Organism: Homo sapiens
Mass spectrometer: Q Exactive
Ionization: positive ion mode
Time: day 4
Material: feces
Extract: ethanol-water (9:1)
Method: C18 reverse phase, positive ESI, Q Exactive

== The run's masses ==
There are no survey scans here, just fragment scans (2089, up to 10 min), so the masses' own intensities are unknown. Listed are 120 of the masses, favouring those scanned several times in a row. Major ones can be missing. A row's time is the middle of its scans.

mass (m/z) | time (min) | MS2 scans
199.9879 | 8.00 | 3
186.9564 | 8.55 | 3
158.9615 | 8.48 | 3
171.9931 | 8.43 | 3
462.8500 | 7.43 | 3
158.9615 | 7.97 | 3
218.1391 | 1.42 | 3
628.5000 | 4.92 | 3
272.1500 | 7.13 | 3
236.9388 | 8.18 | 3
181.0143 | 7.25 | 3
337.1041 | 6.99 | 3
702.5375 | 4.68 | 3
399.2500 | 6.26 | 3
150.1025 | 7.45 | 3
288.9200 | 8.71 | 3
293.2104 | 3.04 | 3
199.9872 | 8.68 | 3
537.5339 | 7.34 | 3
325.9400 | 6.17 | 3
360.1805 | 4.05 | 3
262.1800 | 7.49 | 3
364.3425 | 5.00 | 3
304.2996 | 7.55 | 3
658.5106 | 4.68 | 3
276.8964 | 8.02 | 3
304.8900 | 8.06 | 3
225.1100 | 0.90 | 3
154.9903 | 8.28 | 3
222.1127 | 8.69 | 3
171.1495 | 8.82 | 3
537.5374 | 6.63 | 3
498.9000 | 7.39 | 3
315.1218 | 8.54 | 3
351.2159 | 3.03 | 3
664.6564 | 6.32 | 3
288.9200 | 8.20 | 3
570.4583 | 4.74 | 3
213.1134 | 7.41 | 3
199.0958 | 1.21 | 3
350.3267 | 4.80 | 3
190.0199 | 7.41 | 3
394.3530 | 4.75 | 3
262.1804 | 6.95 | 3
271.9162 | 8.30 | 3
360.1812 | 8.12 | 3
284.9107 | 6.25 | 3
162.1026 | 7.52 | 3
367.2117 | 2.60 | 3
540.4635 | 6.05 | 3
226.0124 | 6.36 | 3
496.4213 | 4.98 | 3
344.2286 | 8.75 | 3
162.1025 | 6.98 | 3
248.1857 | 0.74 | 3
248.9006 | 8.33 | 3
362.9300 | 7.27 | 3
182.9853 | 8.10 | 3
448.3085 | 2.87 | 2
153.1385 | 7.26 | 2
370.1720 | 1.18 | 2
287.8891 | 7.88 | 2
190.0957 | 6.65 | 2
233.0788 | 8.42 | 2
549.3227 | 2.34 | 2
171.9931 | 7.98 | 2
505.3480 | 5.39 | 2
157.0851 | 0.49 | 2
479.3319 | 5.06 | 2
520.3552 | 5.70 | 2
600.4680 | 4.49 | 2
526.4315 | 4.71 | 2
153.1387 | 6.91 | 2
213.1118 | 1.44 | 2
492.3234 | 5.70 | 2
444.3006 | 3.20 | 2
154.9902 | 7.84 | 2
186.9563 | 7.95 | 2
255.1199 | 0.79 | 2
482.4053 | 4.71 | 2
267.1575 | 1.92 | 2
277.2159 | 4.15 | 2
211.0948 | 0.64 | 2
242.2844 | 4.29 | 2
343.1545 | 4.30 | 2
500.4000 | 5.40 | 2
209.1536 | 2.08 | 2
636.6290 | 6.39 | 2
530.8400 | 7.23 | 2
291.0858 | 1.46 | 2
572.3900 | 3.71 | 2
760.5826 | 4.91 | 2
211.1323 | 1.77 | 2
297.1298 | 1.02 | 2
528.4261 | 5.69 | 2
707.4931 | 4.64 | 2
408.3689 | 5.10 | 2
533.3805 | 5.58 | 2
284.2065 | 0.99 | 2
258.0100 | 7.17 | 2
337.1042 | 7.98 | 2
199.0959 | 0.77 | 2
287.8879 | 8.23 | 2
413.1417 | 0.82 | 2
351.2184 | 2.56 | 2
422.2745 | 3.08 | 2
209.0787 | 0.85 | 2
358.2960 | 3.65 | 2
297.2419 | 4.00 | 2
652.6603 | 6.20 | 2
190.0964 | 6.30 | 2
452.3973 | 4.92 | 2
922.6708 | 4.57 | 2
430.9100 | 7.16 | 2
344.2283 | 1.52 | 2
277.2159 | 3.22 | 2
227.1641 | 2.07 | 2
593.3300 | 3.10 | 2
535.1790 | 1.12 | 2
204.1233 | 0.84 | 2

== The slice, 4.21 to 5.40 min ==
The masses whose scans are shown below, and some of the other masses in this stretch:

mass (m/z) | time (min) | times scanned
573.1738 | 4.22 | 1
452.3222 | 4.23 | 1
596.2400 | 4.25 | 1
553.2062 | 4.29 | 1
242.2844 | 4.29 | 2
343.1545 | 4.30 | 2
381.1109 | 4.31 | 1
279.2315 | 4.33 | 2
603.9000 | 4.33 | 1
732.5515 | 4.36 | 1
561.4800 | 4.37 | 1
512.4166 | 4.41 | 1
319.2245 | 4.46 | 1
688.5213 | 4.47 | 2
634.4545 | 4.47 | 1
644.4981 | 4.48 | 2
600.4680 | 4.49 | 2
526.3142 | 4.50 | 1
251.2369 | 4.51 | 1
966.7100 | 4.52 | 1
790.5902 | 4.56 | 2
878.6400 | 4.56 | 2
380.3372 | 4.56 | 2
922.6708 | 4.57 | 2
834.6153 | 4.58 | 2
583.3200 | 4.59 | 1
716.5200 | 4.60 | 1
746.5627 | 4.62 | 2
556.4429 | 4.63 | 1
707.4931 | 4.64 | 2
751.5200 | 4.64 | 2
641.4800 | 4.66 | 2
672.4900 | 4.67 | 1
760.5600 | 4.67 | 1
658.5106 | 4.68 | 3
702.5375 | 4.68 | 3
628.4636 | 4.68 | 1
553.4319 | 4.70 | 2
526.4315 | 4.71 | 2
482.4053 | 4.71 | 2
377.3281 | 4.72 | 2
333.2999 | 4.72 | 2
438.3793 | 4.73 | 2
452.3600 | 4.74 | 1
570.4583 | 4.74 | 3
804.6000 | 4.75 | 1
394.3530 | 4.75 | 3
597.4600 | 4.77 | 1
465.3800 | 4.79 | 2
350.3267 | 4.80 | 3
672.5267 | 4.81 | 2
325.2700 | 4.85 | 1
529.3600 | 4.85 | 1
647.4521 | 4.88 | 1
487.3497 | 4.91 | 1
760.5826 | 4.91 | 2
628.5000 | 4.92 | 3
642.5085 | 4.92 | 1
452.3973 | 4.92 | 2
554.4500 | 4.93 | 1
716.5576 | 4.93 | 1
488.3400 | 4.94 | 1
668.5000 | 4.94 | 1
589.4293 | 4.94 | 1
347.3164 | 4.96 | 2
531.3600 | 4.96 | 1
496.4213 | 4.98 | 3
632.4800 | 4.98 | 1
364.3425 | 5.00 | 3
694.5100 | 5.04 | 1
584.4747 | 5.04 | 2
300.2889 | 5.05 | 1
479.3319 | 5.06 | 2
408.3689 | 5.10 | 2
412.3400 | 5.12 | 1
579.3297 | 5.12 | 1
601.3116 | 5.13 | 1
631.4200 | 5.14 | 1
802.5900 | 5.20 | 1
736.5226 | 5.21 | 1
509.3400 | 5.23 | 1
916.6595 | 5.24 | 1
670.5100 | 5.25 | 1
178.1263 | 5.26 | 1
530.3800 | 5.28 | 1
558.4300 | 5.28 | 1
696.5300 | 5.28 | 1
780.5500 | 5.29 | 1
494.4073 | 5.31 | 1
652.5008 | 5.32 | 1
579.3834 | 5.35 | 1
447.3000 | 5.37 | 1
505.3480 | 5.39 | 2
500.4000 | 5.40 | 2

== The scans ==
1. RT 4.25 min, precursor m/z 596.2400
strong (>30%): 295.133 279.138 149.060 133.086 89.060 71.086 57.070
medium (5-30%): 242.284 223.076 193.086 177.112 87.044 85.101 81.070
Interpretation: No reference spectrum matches. Ranked ion formulas (unconfirmed): C21H42NO18+, score 0.12. Small ions: 89.060 C4H9O2+, 87.044 C4H7O2+, 85.101 C6H13+, 81.070 C6H9+, 71.086 C5H11+, 57.070 C4H9+. Commonly read as 89.060 (polyethylene glycol unit), though other structures fit.

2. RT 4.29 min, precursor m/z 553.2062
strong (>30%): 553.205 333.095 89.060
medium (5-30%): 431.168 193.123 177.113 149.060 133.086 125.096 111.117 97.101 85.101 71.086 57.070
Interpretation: Best ion formula, uncertain: C28H34NaO10+. This scan alone may not settle the call.
Peaks:
57.070 C4H9+
71.086 C5H11+
85.101 C6H13+
89.060 C4H9O2+
97.101 C7H13+
111.117 C8H15+
125.096 C8H13O+
133.086 C6H13O3+
149.060 C9H9O2+
177.113 C8H17O4+
193.123 C12H17O2+
333.095 C15H18NaO7+
553.205 precursor

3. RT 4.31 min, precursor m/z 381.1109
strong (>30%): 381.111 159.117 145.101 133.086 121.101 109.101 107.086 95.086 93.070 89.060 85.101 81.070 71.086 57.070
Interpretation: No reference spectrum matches. Ranked ion formulas (unconfirmed): C17H21N2O6S+, score 0.29. Small ions: 159.117 C12H15+, 145.101 C11H13+, 109.101 C8H13+, 107.086 C8H11+, 95.086 C7H11+, 93.070 C7H9+, 89.060 C4H9O2+, 85.101 C6H13+, 81.070 C6H9+, 71.086 C5H11+, 57.070 C4H9+. Commonly read as 89.060 (polyethylene glycol unit), though other structures fit.

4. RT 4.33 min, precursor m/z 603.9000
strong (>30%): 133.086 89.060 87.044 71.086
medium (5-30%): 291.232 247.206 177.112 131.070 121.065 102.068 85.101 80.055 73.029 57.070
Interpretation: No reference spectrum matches. No formula scored well. Small ions: 89.060 C4H9O2+, 87.044 C4H7O2+, 85.101 C6H13+, 73.029 C3H5O2+, 71.086 C5H11+, 57.070 C4H9+. Commonly read as 89.060 (polyethylene glycol unit), though other structures fit.

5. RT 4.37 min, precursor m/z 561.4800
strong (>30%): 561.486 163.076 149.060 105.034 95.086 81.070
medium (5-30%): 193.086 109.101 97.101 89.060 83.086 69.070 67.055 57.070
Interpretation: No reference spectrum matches. Ranked ion formulas (unconfirmed): C31H65N2O6+, score 0.14. Small ions: 109.101 C8H13+, 97.101 C7H13+, 95.086 C7H11+, 89.060 C4H9O2+, 83.086 C6H11+, 81.070 C6H9+, 69.070 C5H9+, 67.055 C5H7+, 57.070 C4H9+. Commonly read as 89.060 (polyethylene glycol unit), though other structures fit.

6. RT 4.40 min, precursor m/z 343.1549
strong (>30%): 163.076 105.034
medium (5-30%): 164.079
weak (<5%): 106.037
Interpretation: Tentatively Di(propylene glycol) dibenzoate, CC(COCC(C)OC(=O)c1ccccc1)OC(=O)c1ccccc1 (C20H22O5, [M+H]+). Likely class: Benzene and substituted derivatives.
Candidates for C20H22O5 [M+H]+, with the chance of each:
Di(propylene glycol) dibenzoate, CC(COCC(C)OC(=O)c1ccccc1)OC(=O)c1ccccc1 (61%)
2-(2-benzoyloxypropoxy)propyl benzoate, CC(COC(=O)c1ccccc1)OCC(C)OC(=O)c1ccccc1 (11%)
3-(3-benzoyloxypropoxy)propyl benzoate, O=C(OCCCOCCCOC(=O)c1ccccc1)c1ccccc1 (10%)
2-(1-benzoyloxypropan-2-yloxy)propyl benzoate, CC(COC(=O)c1ccccc1)OC(C)COC(=O)c1ccccc1 (9%)
none of these (9%)
Peaks:
105.034 C7H5O+
163.076 C10H11O2+

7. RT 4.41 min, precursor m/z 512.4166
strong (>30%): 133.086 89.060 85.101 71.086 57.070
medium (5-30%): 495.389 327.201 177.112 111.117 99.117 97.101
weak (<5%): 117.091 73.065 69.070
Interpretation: Tentatively Dodecylheptaglycol, CCCCCCCCCCCCOCCOCCOCCOCCOCCOCCOCCO or a related isomer (C26H54O8, [M+NH4]+). Likely class: Organooxygen compounds.
Peaks:
57.070 C4H9+
69.070 C5H9+
71.086 C5H11+
73.065 C4H9O+
85.101 C6H13+
89.060 C4H9O2+
97.101 C7H13+
99.117 C7H15+
111.117 C8H15+
117.091 C6H13O2+
133.086 C6H13O3+
177.112 C8H17O4+
327.201 C14H31O8+
495.389 C26H55O8+ (NH3 lost)

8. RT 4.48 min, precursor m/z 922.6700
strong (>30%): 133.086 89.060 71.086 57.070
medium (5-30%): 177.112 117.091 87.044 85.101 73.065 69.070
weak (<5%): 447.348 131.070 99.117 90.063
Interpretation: Tentatively CCCCCCCCCCCCCOCCOCCOCCOCCOCCOCCOCCOCCOCCOCCOCCOCCOCCOCCOCCOCCO or a related isomer (C45H92O17, [M+NH4]+).
Candidates for C45H92O17 [M+NH4]+, with the chance of each:
CCCCCCCCCCCCCOCCOCCOCCOCCOCCOCCOCCOCCOCCOCCOCCOCCOCCOCCOCCOCCO (33%)
CC(C)CCCCCCCCCCOCCOCCOCCOCCOCCOCCOCCOCCOCCOCCOCCOCCOCCOCCOCCOCCO (9%)
none of these (58%)
Peaks:
57.070 C4H9+
69.070 C5H9+
71.086 C5H11+
73.065 C4H9O+
85.101 C6H13+
87.044 C4H7O2+
89.060 C4H9O2+
117.091 C6H13O2+
131.070 C6H11O3+
133.086 C6H13O3+
177.112 C8H17O4+
447.348 C28H47O4+

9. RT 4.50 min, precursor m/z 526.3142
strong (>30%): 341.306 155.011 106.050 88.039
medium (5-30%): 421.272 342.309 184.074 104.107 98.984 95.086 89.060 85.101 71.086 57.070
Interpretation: Tentatively the lipid LPS 18:0 (C24H48NO9P, [M+H]+).
Peaks:
57.070 C4H9+
71.086 C5H11+
85.101 C6H13+
88.039 C3H6NO2+
89.060 C4H9O2+
95.086 C7H11+
98.984 H4O4P+
104.107 C5H14NO+
106.050 C3H8NO3+
155.011 C3H8O5P+
184.074 C5H15NO4P+
341.306 C21H41O3+
421.272 C21H42O6P+

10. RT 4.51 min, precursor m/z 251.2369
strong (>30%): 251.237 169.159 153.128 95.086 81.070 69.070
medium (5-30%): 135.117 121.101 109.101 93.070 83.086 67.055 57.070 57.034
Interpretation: Likely formula C17H30O ([M+H]+, ion C17H31O+). Likely class: Organooxygen compounds.
Candidates for C17H30O [M+H]+, with the chance of each:
CCCCCCCCC(=O)C=CC1CCCCC1 (in silico) (11%)
none of these (89%)
Peaks:
57.034 C3H5O+
57.070 C4H9+
67.055 C5H7+
69.070 C5H9+
81.070 C6H9+
83.086 C6H11+
93.070 C7H9+
95.086 C7H11+
109.101 C8H13+
135.117 C10H15+
153.128 C10H17O+ (C7H14 lost)
169.159 C11H21O+ (C6H10 lost)
251.237 precursor

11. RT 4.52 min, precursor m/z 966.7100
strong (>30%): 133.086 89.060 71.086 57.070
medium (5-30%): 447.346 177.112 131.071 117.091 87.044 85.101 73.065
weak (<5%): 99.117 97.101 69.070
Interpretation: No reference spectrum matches. No formula scored well. Small ions: 89.060 C4H9O2+, 87.044 C4H7O2+, 85.101 C6H13+, 73.065 C4H9O+, 71.086 C5H11+, 57.070 C4H9+. Commonly read as 89.060 (polyethylene glycol unit), though other structures fit.

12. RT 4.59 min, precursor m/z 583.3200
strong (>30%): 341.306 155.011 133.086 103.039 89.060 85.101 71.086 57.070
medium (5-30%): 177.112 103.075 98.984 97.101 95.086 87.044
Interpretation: Probably LPI 18:0, C27H53O12P, as [M+H-H2O]+.
Peaks:
57.070 C4H9+
71.086 C5H11+
85.101 C6H13+
87.044 C4H7O2+
89.060 C4H9O2+
95.086 C7H11+
97.101 C7H13+
98.984 H4O4P+
103.039 C4H7O3+
103.075 C5H11O2+
133.086 C6H13O3+
155.011 C3H8O5P+
177.112 C8H17O4+
341.306 C21H41O3+

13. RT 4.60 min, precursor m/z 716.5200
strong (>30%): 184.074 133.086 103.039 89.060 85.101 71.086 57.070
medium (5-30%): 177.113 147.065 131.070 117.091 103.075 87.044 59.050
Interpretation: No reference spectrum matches. Ranked ion formulas (unconfirmed): C39H75NO8P+, score 0.38. Small ions: 103.039 C4H7O3+, 89.060 C4H9O2+, 87.044 C4H7O2+, 85.101 C6H13+, 71.086 C5H11+, 59.050 C3H7O+, 57.070 C4H9+. Commonly read as 89.060 (polyethylene glycol unit), though other structures fit.

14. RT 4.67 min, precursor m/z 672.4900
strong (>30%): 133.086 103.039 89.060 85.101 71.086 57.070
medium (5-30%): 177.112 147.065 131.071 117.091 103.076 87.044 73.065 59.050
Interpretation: Tentatively CCCCCCCCCCCCCOCCOCCOCCOCCOCCOCCOCCOCCOCCOCC(=O)O or a related isomer (C33H66O12, [M+NH4]+). Likely class: Carboxylic acids and derivatives.
Peaks:
57.070 C4H9+
59.050 C3H7O+
71.086 C5H11+
73.065 C4H9O+
85.101 C6H13+
87.044 C4H7O2+
89.060 C4H9O2+
103.039 C4H7O3+
103.076 C5H11O2+
117.091 C6H13O2+
131.071 C6H11O3+
133.086 C6H13O3+
147.065 C6H11O4+
177.112 C8H17O4+

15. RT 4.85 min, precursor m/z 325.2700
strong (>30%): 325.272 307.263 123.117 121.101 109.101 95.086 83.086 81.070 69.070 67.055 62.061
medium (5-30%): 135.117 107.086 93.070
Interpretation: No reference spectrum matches. No formula scored well. Small ions: 123.117 C9H15+, 109.101 C8H13+, 107.086 C8H11+, 95.086 C7H11+, 93.070 C7H9+, 83.086 C6H11+, 81.070 C6H9+, 69.070 C5H9+, 67.055 C5H7+, 62.061 C2H8NO+.

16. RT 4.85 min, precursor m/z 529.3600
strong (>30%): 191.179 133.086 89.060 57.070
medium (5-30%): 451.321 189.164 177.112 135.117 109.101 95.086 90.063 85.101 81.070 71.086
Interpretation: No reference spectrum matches. No formula scored well. Small ions: 135.117 C10H15+, 109.101 C8H13+, 95.086 C7H11+, 89.060 C4H9O2+, 85.101 C6H13+, 81.070 C6H9+, 71.086 C5H11+, 57.070 C4H9+. Commonly read as 89.060 (polyethylene glycol unit), though other structures fit.

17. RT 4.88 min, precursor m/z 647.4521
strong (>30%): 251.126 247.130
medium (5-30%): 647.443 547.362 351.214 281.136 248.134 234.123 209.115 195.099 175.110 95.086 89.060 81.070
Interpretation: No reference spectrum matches. No formula scored well. Small ions: 95.086 C7H11+, 89.060 C4H9O2+, 81.070 C6H9+.

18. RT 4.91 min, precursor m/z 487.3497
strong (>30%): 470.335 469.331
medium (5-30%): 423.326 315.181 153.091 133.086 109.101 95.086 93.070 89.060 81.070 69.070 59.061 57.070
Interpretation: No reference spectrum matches. No formula scored well. Small ions: 109.101 C8H13+, 95.086 C7H11+, 93.070 C7H9+, 89.060 C4H9O2+, 81.070 C6H9+, 69.070 C5H9+, 59.061 C2H7N2+, 57.070 C4H9+. Commonly read as 89.060 (polyethylene glycol unit), though other structures fit.

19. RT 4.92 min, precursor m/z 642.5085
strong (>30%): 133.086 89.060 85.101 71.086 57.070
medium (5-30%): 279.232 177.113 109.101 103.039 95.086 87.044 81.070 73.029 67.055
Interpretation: Best ion formula, uncertain: C40H68NO5+.
Peaks:
57.070 C4H9+
67.055 C5H7+
71.086 C5H11+
73.029 C3H5O2+
81.070 C6H9+
85.101 C6H13+
87.044 C4H7O2+
95.086 C7H11+
103.039 C4H7O3+
109.101 C8H13+
279.232 C18H31O2+

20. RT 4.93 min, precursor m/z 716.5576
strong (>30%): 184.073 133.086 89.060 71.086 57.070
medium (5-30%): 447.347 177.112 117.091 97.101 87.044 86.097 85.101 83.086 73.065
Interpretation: ether phosphatidylcholine; PC O-32:2; C40H78NO7P; [M+H]+.
Peaks:
57.070 C4H9+
71.086 C5H11+
73.065 C4H9O+
83.086 C6H11+
85.101 C6H13+
86.097 C5H12N+
87.044 C4H7O2+
97.101 C7H13+
117.091 C6H13O2+
184.073 C5H15NO4P+

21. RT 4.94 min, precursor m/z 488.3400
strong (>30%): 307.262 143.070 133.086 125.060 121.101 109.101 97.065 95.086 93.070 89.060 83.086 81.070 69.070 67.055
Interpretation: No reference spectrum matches. No formula scored well. Small ions: 109.101 C8H13+, 95.086 C7H11+, 93.070 C7H9+, 89.060 C4H9O2+, 83.086 C6H11+, 81.070 C6H9+, 69.070 C5H9+, 67.055 C5H7+. Commonly read as 89.060 (polyethylene glycol unit), though other structures fit.

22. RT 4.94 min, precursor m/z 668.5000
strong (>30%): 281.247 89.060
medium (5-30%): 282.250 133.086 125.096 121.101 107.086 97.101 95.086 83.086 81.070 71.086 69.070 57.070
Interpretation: Likely formula C34H66O11 ([M+NH4]+, ion C34H70NO11+).
Candidates for C34H66O11 [M+NH4]+, with the chance of each:
CCCCCCC=CCCCCCCCC(=O)OCCOCCOCCOCCOCCOCCOCCOCCOCCO (in silico) (20%)
none of these (80%)
Peaks:
57.070 C4H9+
69.070 C5H9+
71.086 C5H11+
81.070 C6H9+
83.086 C6H11+
89.060 C4H9O2+
95.086 C7H11+
97.101 C7H13+
107.086 C8H11+
125.096 C8H13O+
133.086 C6H13O3+
281.247 C18H33O2+

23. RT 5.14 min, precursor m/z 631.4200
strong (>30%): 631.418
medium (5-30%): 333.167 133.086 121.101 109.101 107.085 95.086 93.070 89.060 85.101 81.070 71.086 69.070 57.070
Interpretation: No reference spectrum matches. Ranked ion formulas (unconfirmed): C37H59O8+, score 0.52. If right, neutral C37H58O8, [M+H]+. Assuming C37H59O8+: assigned product ions: 109.101 C8H13+, 107.085 C8H11+, 95.086 C7H11+, 93.070 C7H9+, 85.101 C6H13+, 81.070 C6H9+, 71.086 C5H11+, 69.070 C5H9+, 57.070 C4H9+.

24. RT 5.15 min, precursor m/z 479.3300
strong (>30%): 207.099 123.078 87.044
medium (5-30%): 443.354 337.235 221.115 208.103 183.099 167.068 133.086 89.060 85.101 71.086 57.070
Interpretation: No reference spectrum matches. No formula scored well. Small ions: 89.060 C4H9O2+, 87.044 C4H7O2+, 85.101 C6H13+, 71.086 C5H11+, 57.070 C4H9+. Commonly read as 89.060 (polyethylene glycol unit), though other structures fit.

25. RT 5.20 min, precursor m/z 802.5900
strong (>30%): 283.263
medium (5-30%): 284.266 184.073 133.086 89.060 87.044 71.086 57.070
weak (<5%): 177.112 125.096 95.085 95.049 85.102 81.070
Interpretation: [M+NH4]+ of C40H80O14; probably CCCCCCCCCCCCCCCC(=O)OCCOCCOCCOCCOCCOCCOCCOCCOCCOCCOCCOCCO or a near isomer. Likely class: Fatty Acyls.
Peaks:
57.070 C4H9+
71.086 C5H11+
87.044 C4H7O2+
89.060 C4H9O2+
133.086 C6H13O3+
283.263 C18H35O2+

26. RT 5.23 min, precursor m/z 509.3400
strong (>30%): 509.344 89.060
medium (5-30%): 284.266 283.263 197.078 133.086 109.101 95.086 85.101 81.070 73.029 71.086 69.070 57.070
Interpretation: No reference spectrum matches. No formula scored well. Small ions: 109.101 C8H13+, 95.086 C7H11+, 89.060 C4H9O2+, 85.101 C6H13+, 81.070 C6H9+, 73.029 C3H5O2+, 71.086 C5H11+, 69.070 C5H9+, 57.070 C4H9+. Commonly read as 89.060 (polyethylene glycol unit), though other structures fit.

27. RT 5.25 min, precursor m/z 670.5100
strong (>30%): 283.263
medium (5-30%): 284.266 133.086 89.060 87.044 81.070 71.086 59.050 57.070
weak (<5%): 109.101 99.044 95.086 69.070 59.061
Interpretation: [M+NH4]+ of C34H68O11; probably CCCCCCCCCCCCCCCC(=O)OCCOCCOCCOCCOCCOCCOCCOCCOCCO or a near isomer. Likely class: Fatty Acyls.
Peaks:
57.070 C4H9+
59.050 C3H7O+
71.086 C5H11+
81.070 C6H9+
87.044 C4H7O2+
89.060 C4H9O2+
95.086 C7H11+
99.044 C5H7O2+
133.086 C6H13O3+
283.263 C18H35O2+

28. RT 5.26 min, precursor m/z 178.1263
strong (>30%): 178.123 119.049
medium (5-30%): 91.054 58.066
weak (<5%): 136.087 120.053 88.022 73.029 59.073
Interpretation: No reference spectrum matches. No formula scored well. Small ions: 58.066 C3H8N+.

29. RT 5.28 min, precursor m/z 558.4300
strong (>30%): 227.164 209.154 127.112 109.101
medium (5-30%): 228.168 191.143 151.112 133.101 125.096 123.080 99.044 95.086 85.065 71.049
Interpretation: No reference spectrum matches. No formula scored well. Small ions: 133.101 C10H13+, 109.101 C8H13+, 95.086 C7H11+.

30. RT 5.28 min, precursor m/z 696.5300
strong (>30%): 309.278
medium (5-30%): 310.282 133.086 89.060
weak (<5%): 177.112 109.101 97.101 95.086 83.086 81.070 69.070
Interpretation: Tentatively CCCCCCCCC=CCCCCCCCC(=O)OCCOCCOCCOCCOCCOCCOCCOCCOCCO or a related isomer (C36H70O11, [M+NH4]+). Likely class: Fatty Acyls.
Peaks:
89.060 C4H9O2+
133.086 C6H13O3+
309.278 C20H37O2+

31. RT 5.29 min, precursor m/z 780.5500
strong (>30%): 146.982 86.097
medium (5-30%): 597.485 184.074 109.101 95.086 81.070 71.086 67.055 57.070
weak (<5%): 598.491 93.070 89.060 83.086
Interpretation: Likely formula C42H80NO8P ([M+Na]+, ion C42H80NNaO8P+). Likely class: Glycerophospholipids.
Peaks:
57.070 C4H9+
67.055 C5H7+
71.086 C5H11+
81.070 C6H9+
83.086 C6H11+
86.097 C5H12N+
93.070 C7H9+
95.086 C7H11+
109.101 C8H13+
146.982 C2H5NaO4P+

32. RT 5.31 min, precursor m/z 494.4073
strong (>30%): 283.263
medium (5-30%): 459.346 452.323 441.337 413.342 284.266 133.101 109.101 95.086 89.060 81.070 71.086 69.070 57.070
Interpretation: Likely formula C26H52O7 ([M+NH4]+, ion C26H56NO7+).

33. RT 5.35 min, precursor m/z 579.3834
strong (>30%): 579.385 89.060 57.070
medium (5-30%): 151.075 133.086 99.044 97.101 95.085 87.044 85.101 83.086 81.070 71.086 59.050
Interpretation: Best ion formula, uncertain: C31H56NaO8+. This scan alone may not settle the call.
Peaks:
57.070 C4H9+
59.050 C3H7O+
71.086 C5H11+
81.070 C6H9+
83.086 C6H11+
85.101 C6H13+
87.044 C4H7O2+
95.085 C7H11+
97.101 C7H13+
99.044 C5H7O2+
151.075 C9H11O2+
579.385 precursor

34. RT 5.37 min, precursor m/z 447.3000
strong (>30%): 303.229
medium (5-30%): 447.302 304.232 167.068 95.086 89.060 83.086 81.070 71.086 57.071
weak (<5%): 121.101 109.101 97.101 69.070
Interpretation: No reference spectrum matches. No formula scored well. Small ions: 95.086 C7H11+, 89.060 C4H9O2+, 83.086 C6H11+, 81.070 C6H9+, 71.086 C5H11+, 57.071 C4H9+.

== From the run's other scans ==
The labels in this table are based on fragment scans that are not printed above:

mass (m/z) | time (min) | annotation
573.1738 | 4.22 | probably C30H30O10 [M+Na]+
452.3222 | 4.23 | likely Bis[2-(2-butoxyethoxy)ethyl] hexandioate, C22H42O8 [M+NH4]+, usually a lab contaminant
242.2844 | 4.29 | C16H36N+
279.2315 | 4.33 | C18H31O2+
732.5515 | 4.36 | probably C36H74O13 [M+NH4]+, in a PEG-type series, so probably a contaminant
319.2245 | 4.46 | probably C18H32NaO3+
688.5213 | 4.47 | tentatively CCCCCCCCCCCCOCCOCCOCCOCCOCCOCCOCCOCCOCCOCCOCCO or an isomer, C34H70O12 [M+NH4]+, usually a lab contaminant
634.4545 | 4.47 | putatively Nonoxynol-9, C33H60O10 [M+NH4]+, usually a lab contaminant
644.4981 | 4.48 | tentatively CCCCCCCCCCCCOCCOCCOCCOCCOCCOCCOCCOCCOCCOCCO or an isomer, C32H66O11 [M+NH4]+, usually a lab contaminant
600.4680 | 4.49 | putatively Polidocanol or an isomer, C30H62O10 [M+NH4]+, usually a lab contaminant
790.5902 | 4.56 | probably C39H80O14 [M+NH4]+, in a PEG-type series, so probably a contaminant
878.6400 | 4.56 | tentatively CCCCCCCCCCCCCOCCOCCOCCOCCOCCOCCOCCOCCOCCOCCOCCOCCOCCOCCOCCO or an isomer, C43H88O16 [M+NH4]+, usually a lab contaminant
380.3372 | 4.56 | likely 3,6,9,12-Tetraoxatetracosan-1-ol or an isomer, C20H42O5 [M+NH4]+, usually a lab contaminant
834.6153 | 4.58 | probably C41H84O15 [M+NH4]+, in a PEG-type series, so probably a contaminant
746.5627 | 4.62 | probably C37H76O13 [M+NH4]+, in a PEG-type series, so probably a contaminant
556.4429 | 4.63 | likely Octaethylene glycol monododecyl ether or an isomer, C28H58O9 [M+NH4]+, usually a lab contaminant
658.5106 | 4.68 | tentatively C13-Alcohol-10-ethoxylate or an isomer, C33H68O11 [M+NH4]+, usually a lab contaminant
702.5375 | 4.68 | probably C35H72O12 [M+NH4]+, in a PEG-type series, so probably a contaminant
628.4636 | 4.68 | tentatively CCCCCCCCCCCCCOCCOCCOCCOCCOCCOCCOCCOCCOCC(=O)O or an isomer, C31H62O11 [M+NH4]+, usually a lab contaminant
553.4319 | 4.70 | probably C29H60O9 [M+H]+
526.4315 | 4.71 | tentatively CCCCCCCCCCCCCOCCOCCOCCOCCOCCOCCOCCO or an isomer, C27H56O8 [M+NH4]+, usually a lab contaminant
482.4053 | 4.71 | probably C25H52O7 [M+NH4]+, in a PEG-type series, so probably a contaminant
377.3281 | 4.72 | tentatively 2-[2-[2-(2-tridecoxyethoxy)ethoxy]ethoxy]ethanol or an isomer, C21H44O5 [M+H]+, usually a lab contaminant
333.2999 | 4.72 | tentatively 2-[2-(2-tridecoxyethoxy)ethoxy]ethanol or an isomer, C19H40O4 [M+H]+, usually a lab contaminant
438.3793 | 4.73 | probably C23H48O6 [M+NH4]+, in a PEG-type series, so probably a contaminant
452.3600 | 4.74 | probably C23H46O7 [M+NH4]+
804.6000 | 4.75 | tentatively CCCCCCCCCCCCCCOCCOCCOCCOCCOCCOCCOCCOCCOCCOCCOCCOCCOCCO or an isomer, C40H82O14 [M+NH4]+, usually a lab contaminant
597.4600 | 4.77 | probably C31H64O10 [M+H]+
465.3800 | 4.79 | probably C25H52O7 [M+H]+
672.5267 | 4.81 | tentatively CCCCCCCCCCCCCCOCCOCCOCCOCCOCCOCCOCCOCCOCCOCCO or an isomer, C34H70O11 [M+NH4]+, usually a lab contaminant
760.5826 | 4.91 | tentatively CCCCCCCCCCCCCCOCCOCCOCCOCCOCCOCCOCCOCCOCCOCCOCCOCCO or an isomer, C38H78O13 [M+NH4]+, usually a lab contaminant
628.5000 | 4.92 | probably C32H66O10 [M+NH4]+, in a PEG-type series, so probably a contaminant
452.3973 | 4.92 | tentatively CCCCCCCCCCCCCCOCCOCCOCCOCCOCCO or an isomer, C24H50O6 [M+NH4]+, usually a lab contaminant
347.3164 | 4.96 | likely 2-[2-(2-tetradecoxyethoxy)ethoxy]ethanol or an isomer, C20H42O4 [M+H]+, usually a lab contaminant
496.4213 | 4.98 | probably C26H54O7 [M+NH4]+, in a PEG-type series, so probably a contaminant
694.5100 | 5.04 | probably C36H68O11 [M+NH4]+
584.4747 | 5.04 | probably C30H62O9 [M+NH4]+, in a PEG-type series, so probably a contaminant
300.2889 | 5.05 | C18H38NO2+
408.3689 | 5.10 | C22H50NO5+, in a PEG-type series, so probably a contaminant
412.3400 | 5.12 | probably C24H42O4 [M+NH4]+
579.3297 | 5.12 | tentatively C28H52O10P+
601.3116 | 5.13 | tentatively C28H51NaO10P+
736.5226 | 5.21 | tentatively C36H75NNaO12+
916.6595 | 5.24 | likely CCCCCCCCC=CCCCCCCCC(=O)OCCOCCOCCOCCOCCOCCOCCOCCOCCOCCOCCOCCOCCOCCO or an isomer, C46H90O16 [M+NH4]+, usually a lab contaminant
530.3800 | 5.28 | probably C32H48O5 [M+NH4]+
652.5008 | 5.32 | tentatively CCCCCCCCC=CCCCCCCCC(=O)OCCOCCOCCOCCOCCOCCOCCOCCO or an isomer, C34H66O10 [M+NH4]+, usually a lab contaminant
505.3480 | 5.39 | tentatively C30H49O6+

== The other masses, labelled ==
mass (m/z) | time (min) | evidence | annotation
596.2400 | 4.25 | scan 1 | unknown
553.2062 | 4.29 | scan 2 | tentatively C28H34NaO10+
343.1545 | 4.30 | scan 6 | tentatively Di(propylene glycol) dibenzoate, C20H22O5 [M+H]+, usually a lab contaminant
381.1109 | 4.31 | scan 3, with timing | probably [M+K]+ of the molecule that gives 343.1545 (tentatively Di(propylene glycol) dibenzoate), usually a lab contaminant
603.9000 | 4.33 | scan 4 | unknown
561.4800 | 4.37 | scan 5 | unknown
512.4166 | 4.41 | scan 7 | tentatively Dodecylheptaglycol or an isomer, C26H54O8 [M+NH4]+, usually a lab contaminant
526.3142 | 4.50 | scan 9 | tentatively LPS 18:0, C24H48NO9P [M+H]+
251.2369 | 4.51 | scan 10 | probably C17H30O [M+H]+
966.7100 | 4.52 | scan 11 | unknown
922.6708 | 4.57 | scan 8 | tentatively CCCCCCCCCCCCCOCCOCCOCCOCCOCCOCCOCCOCCOCCOCCOCCOCCOCCOCCOCCOCCO or an isomer, C45H92O17 [M+NH4]+, usually a lab contaminant
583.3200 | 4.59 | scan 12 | likely LPI 18:0, C27H53O12P [M+H-H2O]+
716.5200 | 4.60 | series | probably a PEG-type polymer or detergent, one of a series with steps of C2H4O
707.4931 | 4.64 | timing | probably [M+Na]+ of the molecule that gives 702.5375 (C35H72O12), in a PEG-type series, so probably a contaminant
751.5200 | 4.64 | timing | probably [M+Na]+ of the molecule that gives 746.5627 (C37H76O13), in a PEG-type series, so probably a contaminant
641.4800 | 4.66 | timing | probably [M+H]+ of the molecule that gives 658.5106 (tentatively C13-Alcohol-10-ethoxylate or an isomer), usually a lab contaminant
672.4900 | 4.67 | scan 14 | tentatively CCCCCCCCCCCCCOCCOCCOCCOCCOCCOCCOCCOCCOCCOCC(=O)O or an isomer, C33H66O12 [M+NH4]+, usually a lab contaminant
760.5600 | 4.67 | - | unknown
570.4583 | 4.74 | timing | probably [M+NH4]+ of the molecule that gives 553.4319 (C29H60O9)
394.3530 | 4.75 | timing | probably [M+NH4]+ of the molecule that gives 377.3281 (C21H44O5), usually a lab contaminant
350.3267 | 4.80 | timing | probably [M+NH4]+ of the molecule that gives 333.2999 (tentatively 2-[2-(2-tridecoxyethoxy)ethoxy]ethanol or an isomer), usually a lab contaminant
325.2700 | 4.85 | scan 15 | unknown
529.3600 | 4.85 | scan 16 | unknown
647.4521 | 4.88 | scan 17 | unknown
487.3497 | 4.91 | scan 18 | unknown
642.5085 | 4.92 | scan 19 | tentatively C40H68NO5+
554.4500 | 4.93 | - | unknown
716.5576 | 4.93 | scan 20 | PC O-32:2, C40H78NO7P [M+H]+, though it lies in a PEG-type series
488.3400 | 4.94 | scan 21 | unknown
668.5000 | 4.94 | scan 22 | probably C34H66O11 [M+NH4]+
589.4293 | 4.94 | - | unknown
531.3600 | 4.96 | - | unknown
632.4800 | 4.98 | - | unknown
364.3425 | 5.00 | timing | probably [M+NH4]+ of the molecule that gives 347.3164 (likely 2-[2-(2-tetradecoxyethoxy)ethoxy]ethanol or an isomer), usually a lab contaminant
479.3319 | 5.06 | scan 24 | unknown
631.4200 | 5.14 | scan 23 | unknown
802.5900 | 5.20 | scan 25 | likely CCCCCCCCCCCCCCCC(=O)OCCOCCOCCOCCOCCOCCOCCOCCOCCOCCOCCOCCO or an isomer, C40H80O14 [M+NH4]+, usually a lab contaminant
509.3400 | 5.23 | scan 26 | unknown
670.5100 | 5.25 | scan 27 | likely CCCCCCCCCCCCCCCC(=O)OCCOCCOCCOCCOCCOCCOCCOCCOCCO or an isomer, C34H68O11 [M+NH4]+, usually a lab contaminant
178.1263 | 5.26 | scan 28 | unknown
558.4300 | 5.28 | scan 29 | unknown
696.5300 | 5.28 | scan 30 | tentatively CCCCCCCCC=CCCCCCCCC(=O)OCCOCCOCCOCCOCCOCCOCCOCCOCCO or an isomer, C36H70O11 [M+NH4]+, usually a lab contaminant
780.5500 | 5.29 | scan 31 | probably C42H80NO8P [M+Na]+
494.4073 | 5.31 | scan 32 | probably C26H52O7 [M+NH4]+
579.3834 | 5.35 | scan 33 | tentatively C31H56NaO8+
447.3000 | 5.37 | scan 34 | unknown
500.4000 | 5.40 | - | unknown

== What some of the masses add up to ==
- At 4.30 min, 2 masses probably come from one molecule, tentatively Di(propylene glycol) dibenzoate (C20H22O5), usually a lab contaminant: 343.1545 [M+H]+ and 381.1109 [M+K]+.
- At 4.62 min, 2 masses probably come from one molecule, C37H76O13, in a PEG-type series, so probably a contaminant: 746.5627 [M+NH4]+ and 751.5200 [M+Na]+.
- At 4.68 min, 2 masses probably come from one molecule, tentatively C13-Alcohol-10-ethoxylate or an isomer (C33H68O11), usually a lab contaminant: 658.5106 [M+NH4]+ and 641.4800 [M+H]+.
- At 4.68 min, 2 masses probably come from one molecule, C35H72O12, in a PEG-type series, so probably a contaminant: 702.5375 [M+NH4]+ and 707.4931 [M+Na]+.
- At 4.70 min, 2 masses probably come from one molecule, C29H60O9: 553.4319 [M+H]+ and 570.4583 [M+NH4]+.
- At 4.72 min, 2 masses probably come from one molecule, tentatively 2-[2-[2-(2-tridecoxyethoxy)ethoxy]ethoxy]ethanol or an isomer (C21H44O5), usually a lab contaminant: 377.3281 [M+H]+ and 394.3530 [M+NH4]+.
- At 4.72 min, 2 masses probably come from one molecule, tentatively 2-[2-(2-tridecoxyethoxy)ethoxy]ethanol or an isomer (C19H40O4), usually a lab contaminant: 333.2999 [M+H]+ and 350.3267 [M+NH4]+.
- At 4.96 min, 2 masses probably come from one molecule, likely 2-[2-(2-tetradecoxyethoxy)ethoxy]ethanol or an isomer (C20H42O4), usually a lab contaminant: 347.3164 [M+H]+ and 364.3425 [M+NH4]+.